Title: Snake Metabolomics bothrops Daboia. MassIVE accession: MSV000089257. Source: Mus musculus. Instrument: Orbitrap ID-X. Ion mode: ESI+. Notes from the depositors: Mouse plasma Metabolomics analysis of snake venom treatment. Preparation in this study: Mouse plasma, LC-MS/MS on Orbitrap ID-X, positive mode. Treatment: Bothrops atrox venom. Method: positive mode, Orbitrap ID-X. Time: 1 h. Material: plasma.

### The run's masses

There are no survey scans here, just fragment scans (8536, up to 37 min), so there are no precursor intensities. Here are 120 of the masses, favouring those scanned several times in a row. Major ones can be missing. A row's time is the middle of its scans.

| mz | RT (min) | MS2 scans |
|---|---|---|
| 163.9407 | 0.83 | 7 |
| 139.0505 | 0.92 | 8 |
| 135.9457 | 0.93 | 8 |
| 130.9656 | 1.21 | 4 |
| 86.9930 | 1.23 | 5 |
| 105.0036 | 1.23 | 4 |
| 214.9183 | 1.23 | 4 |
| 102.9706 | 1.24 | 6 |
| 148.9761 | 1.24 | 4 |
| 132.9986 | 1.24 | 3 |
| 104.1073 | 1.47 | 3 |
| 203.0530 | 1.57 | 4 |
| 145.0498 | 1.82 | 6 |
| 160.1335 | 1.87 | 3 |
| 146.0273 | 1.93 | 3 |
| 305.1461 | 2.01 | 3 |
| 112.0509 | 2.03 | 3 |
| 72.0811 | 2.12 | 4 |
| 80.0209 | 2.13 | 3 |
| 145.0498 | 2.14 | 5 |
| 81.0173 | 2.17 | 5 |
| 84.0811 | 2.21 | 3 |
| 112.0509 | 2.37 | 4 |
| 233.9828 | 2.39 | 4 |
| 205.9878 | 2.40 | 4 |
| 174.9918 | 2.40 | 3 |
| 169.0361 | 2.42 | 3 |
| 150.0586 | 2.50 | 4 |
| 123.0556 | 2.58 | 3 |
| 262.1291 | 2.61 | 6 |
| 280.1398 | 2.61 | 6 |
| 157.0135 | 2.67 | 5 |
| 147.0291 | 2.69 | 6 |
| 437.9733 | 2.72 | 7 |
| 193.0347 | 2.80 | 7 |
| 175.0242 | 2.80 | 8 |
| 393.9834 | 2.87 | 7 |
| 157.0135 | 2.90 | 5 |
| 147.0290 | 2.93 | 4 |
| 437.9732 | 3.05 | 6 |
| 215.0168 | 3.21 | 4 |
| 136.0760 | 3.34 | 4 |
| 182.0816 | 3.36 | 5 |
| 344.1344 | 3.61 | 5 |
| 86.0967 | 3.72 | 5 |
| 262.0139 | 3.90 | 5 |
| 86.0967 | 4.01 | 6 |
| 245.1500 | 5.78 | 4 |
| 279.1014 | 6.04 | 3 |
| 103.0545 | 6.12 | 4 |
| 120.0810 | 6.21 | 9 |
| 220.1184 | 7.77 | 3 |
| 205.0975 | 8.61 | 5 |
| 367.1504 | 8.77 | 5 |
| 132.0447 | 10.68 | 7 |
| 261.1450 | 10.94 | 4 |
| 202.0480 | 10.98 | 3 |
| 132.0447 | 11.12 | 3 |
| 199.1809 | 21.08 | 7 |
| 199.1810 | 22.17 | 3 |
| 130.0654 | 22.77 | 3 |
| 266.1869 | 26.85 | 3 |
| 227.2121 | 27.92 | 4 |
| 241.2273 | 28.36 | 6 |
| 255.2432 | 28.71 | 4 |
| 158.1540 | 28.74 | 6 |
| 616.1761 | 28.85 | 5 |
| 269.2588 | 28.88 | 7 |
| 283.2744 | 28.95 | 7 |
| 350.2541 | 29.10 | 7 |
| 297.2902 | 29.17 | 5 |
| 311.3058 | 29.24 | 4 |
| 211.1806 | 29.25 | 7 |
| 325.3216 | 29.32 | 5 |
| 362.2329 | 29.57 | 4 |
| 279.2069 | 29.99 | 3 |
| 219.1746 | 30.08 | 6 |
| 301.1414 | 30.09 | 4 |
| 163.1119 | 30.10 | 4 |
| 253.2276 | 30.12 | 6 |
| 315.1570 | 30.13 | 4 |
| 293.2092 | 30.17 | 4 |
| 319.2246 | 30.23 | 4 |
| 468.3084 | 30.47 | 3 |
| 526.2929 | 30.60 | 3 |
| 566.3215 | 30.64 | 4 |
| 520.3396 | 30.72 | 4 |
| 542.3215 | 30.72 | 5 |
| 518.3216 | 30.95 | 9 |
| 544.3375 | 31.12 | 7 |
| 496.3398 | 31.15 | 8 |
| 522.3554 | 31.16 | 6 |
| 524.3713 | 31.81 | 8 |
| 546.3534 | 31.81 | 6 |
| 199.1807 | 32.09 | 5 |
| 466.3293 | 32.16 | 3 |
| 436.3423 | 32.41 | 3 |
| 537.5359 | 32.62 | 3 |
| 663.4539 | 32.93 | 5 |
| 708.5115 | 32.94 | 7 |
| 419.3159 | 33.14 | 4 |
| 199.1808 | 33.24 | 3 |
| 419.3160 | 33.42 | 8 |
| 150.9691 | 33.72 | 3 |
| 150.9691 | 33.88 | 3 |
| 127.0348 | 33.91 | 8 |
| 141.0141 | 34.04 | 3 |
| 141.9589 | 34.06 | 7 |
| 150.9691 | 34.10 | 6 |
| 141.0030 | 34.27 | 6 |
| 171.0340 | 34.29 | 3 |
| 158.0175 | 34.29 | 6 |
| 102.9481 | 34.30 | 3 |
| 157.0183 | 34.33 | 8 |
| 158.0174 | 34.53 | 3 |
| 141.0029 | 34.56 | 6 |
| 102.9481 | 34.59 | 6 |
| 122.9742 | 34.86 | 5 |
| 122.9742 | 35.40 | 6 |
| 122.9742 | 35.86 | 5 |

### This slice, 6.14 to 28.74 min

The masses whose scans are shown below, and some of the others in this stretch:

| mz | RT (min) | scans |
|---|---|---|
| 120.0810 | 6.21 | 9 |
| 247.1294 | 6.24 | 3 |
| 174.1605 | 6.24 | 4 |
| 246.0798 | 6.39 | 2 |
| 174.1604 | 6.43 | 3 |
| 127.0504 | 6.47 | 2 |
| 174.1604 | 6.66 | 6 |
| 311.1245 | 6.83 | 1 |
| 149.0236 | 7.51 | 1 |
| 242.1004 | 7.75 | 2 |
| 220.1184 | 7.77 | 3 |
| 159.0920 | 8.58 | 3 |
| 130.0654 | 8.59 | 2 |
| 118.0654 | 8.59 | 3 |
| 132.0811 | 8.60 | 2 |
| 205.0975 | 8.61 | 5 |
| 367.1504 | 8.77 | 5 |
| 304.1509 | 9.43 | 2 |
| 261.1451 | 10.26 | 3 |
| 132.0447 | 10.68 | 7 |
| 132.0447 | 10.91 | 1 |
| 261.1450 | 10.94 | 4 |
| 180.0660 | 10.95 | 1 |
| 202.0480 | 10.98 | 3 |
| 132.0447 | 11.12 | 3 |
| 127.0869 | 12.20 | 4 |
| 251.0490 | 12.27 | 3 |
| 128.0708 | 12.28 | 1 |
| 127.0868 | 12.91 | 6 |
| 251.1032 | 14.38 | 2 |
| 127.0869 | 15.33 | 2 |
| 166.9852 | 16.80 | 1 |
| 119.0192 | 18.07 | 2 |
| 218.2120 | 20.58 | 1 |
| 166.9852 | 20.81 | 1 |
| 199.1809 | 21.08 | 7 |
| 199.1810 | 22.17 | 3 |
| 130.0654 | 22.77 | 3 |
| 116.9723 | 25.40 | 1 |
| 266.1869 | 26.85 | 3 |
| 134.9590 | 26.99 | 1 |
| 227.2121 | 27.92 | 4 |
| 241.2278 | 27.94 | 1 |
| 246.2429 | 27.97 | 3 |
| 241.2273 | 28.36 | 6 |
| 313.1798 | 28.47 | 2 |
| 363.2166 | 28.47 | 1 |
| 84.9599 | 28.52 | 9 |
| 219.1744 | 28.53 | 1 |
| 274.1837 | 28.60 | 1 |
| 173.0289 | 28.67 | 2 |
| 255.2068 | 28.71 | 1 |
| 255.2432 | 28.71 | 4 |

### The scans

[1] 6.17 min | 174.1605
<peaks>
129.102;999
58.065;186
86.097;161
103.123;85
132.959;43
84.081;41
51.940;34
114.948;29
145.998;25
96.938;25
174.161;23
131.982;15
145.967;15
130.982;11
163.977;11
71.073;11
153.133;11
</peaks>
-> Composition C8H20N3O+; not identified further.
Peaks: 58.065: C3H8N+ (C5H12N2O lost) | 84.081: C5H10N+ (C3H10N2O lost) | 86.097: C5H12N+ (C3H8N2O lost) | 103.123: C5H15N2+ (C3H5NO lost) | 129.102: C6H13N2O+ (C2H7N lost) | 174.161: precursor

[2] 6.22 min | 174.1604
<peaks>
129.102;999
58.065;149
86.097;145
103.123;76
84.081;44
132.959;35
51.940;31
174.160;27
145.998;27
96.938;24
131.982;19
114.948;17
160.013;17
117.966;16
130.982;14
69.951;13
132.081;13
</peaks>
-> Composition C8H20N3O+; not identified further.
Peaks: 58.065: C3H8N+ (C5H12N2O lost) | 84.081: C5H10N+ (C3H10N2O lost) | 86.097: C5H12N+ (C3H8N2O lost) | 103.123: C5H15N2+ (C3H5NO lost) | 129.102: C6H13N2O+ (C2H7N lost) | 174.160: precursor

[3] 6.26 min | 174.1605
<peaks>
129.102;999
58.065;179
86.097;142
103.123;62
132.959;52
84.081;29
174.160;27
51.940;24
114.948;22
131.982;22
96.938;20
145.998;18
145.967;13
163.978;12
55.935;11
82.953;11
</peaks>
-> Composition C8H20N3O+; not identified further.
Peaks: 58.065: C3H8N+ (C5H12N2O lost) | 86.097: C5H12N+ (C3H8N2O lost) | 103.123: C5H15N2+ (C3H5NO lost) | 129.102: C6H13N2O+ (C2H7N lost) | 174.160: precursor

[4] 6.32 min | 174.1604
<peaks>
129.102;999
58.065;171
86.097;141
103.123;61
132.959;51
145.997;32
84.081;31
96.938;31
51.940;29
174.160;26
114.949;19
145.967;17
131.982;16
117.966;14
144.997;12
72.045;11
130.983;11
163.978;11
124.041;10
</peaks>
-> Composition C8H20N3O+; not identified further.
Peaks: 58.065: C3H8N+ (C5H12N2O lost) | 86.097: C5H12N+ (C3H8N2O lost) | 103.123: C5H15N2+ (C3H5NO lost) | 129.102: C6H13N2O+ (C2H7N lost) | 174.160: precursor

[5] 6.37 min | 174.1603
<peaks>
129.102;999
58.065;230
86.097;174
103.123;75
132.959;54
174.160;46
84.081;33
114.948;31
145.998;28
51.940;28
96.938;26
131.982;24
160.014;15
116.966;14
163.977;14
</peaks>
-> Composition C8H20N3O+; not identified further.
Peaks: 58.065: C3H8N+ (C5H12N2O lost) | 86.097: C5H12N+ (C3H8N2O lost) | 103.123: C5H15N2+ (C3H5NO lost) | 129.102: C6H13N2O+ (C2H7N lost) | 174.160: precursor

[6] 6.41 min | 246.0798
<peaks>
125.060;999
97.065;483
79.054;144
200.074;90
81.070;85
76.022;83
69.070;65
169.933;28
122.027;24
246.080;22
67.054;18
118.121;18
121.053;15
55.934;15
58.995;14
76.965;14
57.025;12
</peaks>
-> Composition C10H16NO4S+; not identified further. Class: Carboxylic acids and derivatives.
Peaks: 69.070: C5H9+ (C5H7NO4S lost) | 76.022: C2H6NS+ (C8H10O4 lost) | 79.054: C6H7+ (C4H9NO4S lost) | 81.070: C6H9+ (C4H7NO4S lost) | 97.065: C6H9O+ (C4H7NO3S lost) | 125.060: C7H9O2+ (C3H7NO2S lost) | 200.074: C9H14NO2S+ (CH2O2 lost) | 246.080: precursor

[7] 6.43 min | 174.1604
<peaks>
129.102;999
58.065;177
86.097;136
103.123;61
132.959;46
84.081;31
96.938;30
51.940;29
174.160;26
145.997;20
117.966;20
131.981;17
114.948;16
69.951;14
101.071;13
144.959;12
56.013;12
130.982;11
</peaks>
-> Composition C8H20N3O+; not identified further.
Peaks: 58.065: C3H8N+ (C5H12N2O lost) | 86.097: C5H12N+ (C3H8N2O lost) | 103.123: C5H15N2+ (C3H5NO lost) | 129.102: C6H13N2O+ (C2H7N lost) | 174.160: precursor

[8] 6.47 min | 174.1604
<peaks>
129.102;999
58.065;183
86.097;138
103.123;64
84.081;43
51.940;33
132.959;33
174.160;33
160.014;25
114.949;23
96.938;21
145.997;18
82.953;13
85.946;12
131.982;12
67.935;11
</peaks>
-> Composition C8H20N3O+; not identified further.
Peaks: 58.065: C3H8N+ (C5H12N2O lost) | 84.081: C5H10N+ (C3H10N2O lost) | 86.097: C5H12N+ (C3H8N2O lost) | 103.123: C5H15N2+ (C3H5NO lost) | 129.102: C6H13N2O+ (C2H7N lost) | 174.160: precursor

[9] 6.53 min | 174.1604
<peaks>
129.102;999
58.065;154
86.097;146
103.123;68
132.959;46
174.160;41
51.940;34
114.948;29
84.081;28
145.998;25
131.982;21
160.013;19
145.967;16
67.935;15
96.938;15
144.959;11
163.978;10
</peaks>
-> Composition C8H20N3O+; not identified further.
Peaks: 58.065: C3H8N+ (C5H12N2O lost) | 86.097: C5H12N+ (C3H8N2O lost) | 103.123: C5H15N2+ (C3H5NO lost) | 129.102: C6H13N2O+ (C2H7N lost) | 174.160: precursor

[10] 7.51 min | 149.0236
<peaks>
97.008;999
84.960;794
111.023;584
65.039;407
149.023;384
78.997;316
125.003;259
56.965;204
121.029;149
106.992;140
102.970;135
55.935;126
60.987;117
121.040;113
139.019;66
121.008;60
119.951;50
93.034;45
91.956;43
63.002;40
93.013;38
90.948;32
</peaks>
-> Tentative composition C8H5O3+. Much of the strong signal is not assigned to this ion.

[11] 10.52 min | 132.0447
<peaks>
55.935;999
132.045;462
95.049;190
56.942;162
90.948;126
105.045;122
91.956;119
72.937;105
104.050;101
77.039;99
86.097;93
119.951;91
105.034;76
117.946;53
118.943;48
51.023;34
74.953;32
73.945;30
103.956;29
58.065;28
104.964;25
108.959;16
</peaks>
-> Tentative composition C8H6NO+. Much of the strong signal is not assigned to this ion.

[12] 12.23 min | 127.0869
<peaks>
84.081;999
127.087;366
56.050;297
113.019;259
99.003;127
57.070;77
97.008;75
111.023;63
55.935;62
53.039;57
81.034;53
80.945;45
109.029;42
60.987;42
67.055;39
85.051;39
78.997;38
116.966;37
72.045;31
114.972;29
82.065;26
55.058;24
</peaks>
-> Likely formula C6H10N2O ([M+H]+, ion C6H11N2O+).
Ranked candidates for C6H10N2O [M+H]+: 14% C=CC1NC(=O)NC1C (in silico) | 11% 4-ethyl-5,6-dihydro-1H-pyrimidin-2-one, CCC1=NC(=O)NCC1 | 6% 5-ethyl-3,4-dihydro-1H-pyrimidin-2-one, CCC1=CNC(=O)NC1 | 4% 5,6-dimethyl-3,4-dihydro-1H-pyrimidin-2-one, CC1=C(C)NC(=O)NC1 | 3% 3,3a,4,5,6,6a-hexahydro-1H-cyclopenta[d]imidazol-2-one, O=C1NC2CCCC2N1 | 62% none of these
Peaks: 53.039: C4H5+ (C2H6N2O lost) | 56.050: C3H6N+ (C3H5NO lost) | 57.070: C4H9+ (C2H2N2O lost) | 81.034: C5H5O+ (CH6N2 lost) | 84.081: C5H10N+ (HNCO lost) | 127.087: precursor

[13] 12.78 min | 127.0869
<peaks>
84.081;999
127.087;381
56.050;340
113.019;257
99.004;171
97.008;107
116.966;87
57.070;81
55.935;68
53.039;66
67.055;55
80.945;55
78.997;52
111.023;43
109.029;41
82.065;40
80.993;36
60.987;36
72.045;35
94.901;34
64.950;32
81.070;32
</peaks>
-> Likely formula C6H10N2O ([M+H]+, ion C6H11N2O+).
Ranked candidates for C6H10N2O [M+H]+: 14% C=CC1NC(=O)NC1C (in silico) | 11% 4-ethyl-5,6-dihydro-1H-pyrimidin-2-one, CCC1=NC(=O)NCC1 | 6% 5-ethyl-3,4-dihydro-1H-pyrimidin-2-one, CCC1=CNC(=O)NC1 | 4% 5,6-dimethyl-3,4-dihydro-1H-pyrimidin-2-one, CC1=C(C)NC(=O)NC1 | 3% 3,3a,4,5,6,6a-hexahydro-1H-cyclopenta[d]imidazol-2-one, O=C1NC2CCCC2N1 | 62% none of these
Peaks: 53.039: C4H5+ (C2H6N2O lost) | 56.050: C3H6N+ (C3H5NO lost) | 57.070: C4H9+ (C2H2N2O lost) | 67.055: C5H7+ (CH4N2O lost) | 82.065: C5H8N+ (CH3NO lost) | 84.081: C5H10N+ (HNCO lost) | 127.087: precursor

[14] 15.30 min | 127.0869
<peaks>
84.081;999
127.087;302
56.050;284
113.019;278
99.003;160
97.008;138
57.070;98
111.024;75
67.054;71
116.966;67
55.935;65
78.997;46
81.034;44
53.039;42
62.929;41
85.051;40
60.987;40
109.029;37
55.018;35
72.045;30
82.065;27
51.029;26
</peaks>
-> Likely formula C6H10N2O ([M+H]+, ion C6H11N2O+).
Ranked candidates for C6H10N2O [M+H]+: 14% C=CC1NC(=O)NC1C (in silico) | 11% 4-ethyl-5,6-dihydro-1H-pyrimidin-2-one, CCC1=NC(=O)NCC1 | 6% 5-ethyl-3,4-dihydro-1H-pyrimidin-2-one, CCC1=CNC(=O)NC1 | 4% 5,6-dimethyl-3,4-dihydro-1H-pyrimidin-2-one, CC1=C(C)NC(=O)NC1 | 3% 3,3a,4,5,6,6a-hexahydro-1H-cyclopenta[d]imidazol-2-one, O=C1NC2CCCC2N1 | 62% none of these
Peaks: 53.039: C4H5+ (C2H6N2O lost) | 56.050: C3H6N+ (C3H5NO lost) | 57.070: C4H9+ (C2H2N2O lost) | 67.054: C5H7+ (CH4N2O lost) | 81.034: C5H5O+ (CH6N2 lost) | 84.081: C5H10N+ (HNCO lost) | 127.087: precursor

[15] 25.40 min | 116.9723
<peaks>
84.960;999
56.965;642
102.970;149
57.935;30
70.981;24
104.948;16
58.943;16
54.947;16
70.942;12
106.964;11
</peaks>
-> Likely inorganic or metal-containing ion.

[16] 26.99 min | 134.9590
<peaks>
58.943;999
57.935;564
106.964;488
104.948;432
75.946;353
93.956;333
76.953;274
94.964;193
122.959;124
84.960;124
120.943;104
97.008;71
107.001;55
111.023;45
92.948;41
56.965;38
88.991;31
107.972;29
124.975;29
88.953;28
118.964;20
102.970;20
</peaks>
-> Likely inorganic or metal-containing ion.

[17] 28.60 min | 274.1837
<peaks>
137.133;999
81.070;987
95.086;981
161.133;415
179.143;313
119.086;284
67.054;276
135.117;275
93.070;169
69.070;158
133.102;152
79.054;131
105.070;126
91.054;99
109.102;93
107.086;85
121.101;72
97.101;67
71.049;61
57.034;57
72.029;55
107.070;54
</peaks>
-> Tentative composition C14H28NO2S+.
Peaks: 57.034: C3H5O+ | 67.054: C5H7+ | 69.070: C5H9+ | 71.049: C4H7O+ | 79.054: C6H7+ | 81.070: C6H9+ (C8H19NO2S lost) | 91.054: C7H7+ | 93.070: C7H9+ | 95.086: C7H11+ (C7H17NO2S lost) | 97.101: C7H13+ (C7H15NO2S lost) | 105.070: C8H9+ | 107.086: C8H11+ | 109.102: C8H13+ (C6H15NO2S lost) | 119.086: C9H11+ | 121.101: C9H13+ | 133.102: C10H13+ | 135.117: C10H15+ | 137.133: C10H17+ (C4H11NO2S lost) | 161.133: C12H17+ | 179.143: C12H19O+

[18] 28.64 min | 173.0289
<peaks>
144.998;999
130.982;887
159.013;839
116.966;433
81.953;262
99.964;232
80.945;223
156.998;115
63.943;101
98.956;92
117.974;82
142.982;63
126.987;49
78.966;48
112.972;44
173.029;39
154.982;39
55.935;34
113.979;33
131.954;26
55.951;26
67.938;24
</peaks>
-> Likely inorganic or metal-containing ion.

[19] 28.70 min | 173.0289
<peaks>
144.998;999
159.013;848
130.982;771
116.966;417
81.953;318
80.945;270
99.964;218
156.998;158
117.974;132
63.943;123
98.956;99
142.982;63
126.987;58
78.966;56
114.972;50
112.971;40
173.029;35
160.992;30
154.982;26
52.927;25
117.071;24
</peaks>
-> Likely inorganic or metal-containing ion.

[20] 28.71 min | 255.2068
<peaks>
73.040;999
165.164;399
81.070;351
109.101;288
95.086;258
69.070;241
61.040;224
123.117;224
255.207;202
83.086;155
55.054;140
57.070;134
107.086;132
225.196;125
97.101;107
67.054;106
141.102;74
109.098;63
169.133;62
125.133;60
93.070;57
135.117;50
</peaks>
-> Tentative composition C14H27N2O2+.
Peaks: 55.054: C4H7+ | 57.070: C4H9+ (C10H18N2O2 lost) | 67.054: C5H7+ (C9H20N2O2 lost) | 69.070: C5H9+ (C9H18N2O2 lost) | 73.040: C2H5N2O+ (C12H22O lost) | 81.070: C6H9+ (C8H18N2O2 lost) | 83.086: C6H11+ (C8H16N2O2 lost) | 93.070: C7H9+ (C7H18N2O2 lost) | 95.086: C7H11+ (C7H16N2O2 lost) | 97.101: C7H13+ (C7H14N2O2 lost) | 107.086: C8H11+ (C6H16N2O2 lost) | 109.101: C8H13+ (C6H14N2O2 lost) | 123.117: C9H15+ (C5H12N2O2 lost) | 125.133: C9H17+ (C5H10N2O2 lost) | 135.117: C10H15+ (C4H12N2O2 lost) | 141.102: C7H13N2O+ (C7H14O lost) | 165.164: C12H21+ (C2H6N2O2 lost) | 169.133: C9H17N2O+ (C5H10O lost) | 225.196: C13H25N2O+ (CH2O lost) | 255.207: precursor

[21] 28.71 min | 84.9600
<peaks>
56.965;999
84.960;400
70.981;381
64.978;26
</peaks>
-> Likely calcium adduct ion: CaCHO2+. This scan alone may not settle the call.

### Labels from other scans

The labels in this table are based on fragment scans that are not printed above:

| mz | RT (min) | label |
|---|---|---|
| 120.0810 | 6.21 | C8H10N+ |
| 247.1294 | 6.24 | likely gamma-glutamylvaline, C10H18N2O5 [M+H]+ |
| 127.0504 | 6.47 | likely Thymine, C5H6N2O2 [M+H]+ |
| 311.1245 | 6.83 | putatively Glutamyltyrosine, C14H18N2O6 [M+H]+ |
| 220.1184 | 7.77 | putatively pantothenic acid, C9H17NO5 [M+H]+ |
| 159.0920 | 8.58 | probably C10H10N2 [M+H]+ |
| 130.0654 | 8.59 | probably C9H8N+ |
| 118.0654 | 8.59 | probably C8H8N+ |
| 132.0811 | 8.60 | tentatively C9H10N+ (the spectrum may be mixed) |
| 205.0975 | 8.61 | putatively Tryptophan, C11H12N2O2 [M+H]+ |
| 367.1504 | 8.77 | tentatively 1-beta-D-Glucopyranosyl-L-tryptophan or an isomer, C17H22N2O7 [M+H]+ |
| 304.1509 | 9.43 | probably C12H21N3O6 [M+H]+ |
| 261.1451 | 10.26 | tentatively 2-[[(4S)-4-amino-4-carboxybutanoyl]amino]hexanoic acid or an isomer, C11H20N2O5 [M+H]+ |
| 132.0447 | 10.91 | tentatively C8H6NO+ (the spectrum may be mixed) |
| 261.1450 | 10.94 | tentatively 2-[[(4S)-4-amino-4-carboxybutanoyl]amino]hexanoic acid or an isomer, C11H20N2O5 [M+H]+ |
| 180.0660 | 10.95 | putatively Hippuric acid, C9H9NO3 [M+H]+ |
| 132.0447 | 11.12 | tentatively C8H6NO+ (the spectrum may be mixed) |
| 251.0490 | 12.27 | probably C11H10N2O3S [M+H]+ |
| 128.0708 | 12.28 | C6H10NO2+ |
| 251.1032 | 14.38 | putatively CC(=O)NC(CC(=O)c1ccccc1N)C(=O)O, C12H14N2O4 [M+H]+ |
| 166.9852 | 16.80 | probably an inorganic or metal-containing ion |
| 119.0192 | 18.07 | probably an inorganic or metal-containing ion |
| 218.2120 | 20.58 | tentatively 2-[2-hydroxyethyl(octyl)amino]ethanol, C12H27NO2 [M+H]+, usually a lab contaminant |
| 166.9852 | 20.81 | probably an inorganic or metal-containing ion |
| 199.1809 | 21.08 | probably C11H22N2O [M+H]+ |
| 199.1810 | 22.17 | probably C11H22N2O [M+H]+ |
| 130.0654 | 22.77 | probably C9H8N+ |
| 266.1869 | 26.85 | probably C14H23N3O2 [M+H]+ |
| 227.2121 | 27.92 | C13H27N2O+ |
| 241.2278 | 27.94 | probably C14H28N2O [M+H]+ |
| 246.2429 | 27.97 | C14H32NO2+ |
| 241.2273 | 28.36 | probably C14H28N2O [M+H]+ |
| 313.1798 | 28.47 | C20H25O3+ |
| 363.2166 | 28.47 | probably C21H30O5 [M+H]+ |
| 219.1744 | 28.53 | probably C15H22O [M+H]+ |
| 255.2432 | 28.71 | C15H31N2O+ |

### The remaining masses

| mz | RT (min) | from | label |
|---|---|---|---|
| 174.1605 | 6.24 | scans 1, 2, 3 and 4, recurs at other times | C8H20N3O+ (perhaps background, or a peak's tail) |
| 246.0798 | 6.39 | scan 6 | C10H16NO4S+ |
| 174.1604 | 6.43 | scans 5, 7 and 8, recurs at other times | C8H20N3O+ (perhaps background, or a peak's tail) |
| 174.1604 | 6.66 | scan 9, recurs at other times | C8H20N3O+ (perhaps background, or a peak's tail) |
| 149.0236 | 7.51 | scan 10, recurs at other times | tentatively C8H5O3+ (the spectrum may be mixed) (perhaps background, or a peak's tail) |
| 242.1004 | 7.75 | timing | probably [M+Na]+ of the molecule that gives 220.1184 (putatively pantothenic acid) |
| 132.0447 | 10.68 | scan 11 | tentatively C8H6NO+ (the spectrum may be mixed) |
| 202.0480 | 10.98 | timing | probably [M+Na]+ of the molecule that gives 180.0660 (putatively Hippuric acid) |
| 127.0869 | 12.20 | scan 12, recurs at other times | probably C6H10N2O [M+H]+ (perhaps background, or a peak's tail) |
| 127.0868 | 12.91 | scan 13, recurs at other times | probably C6H10N2O [M+H]+ (perhaps background, or a peak's tail) |
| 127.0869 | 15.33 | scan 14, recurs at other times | probably C6H10N2O [M+H]+ (perhaps background, or a peak's tail) |
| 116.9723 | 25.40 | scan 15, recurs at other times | probably an inorganic or metal-containing ion (perhaps background, or a peak's tail) |
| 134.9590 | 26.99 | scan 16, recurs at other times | probably an inorganic or metal-containing ion (perhaps background, or a peak's tail) |
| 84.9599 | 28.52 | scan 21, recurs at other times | probably a calcium adduct ion (perhaps background, or a peak's tail) |
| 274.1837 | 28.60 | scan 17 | tentatively C14H28NO2S+ |
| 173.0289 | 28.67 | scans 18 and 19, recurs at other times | probably an inorganic or metal-containing ion (perhaps background, or a peak's tail) |
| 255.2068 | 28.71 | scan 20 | tentatively C14H27N2O2+ |

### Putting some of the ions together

- At 7.77 min, 2 masses probably come from one molecule, putatively pantothenic acid (C9H17NO5): 220.1184 [M+H]+ and 242.1004 [M+Na]+.
- At 10.95 min, 2 masses probably come from one molecule, putatively Hippuric acid (C9H9NO3): 180.0660 [M+H]+ and 202.0480 [M+Na]+.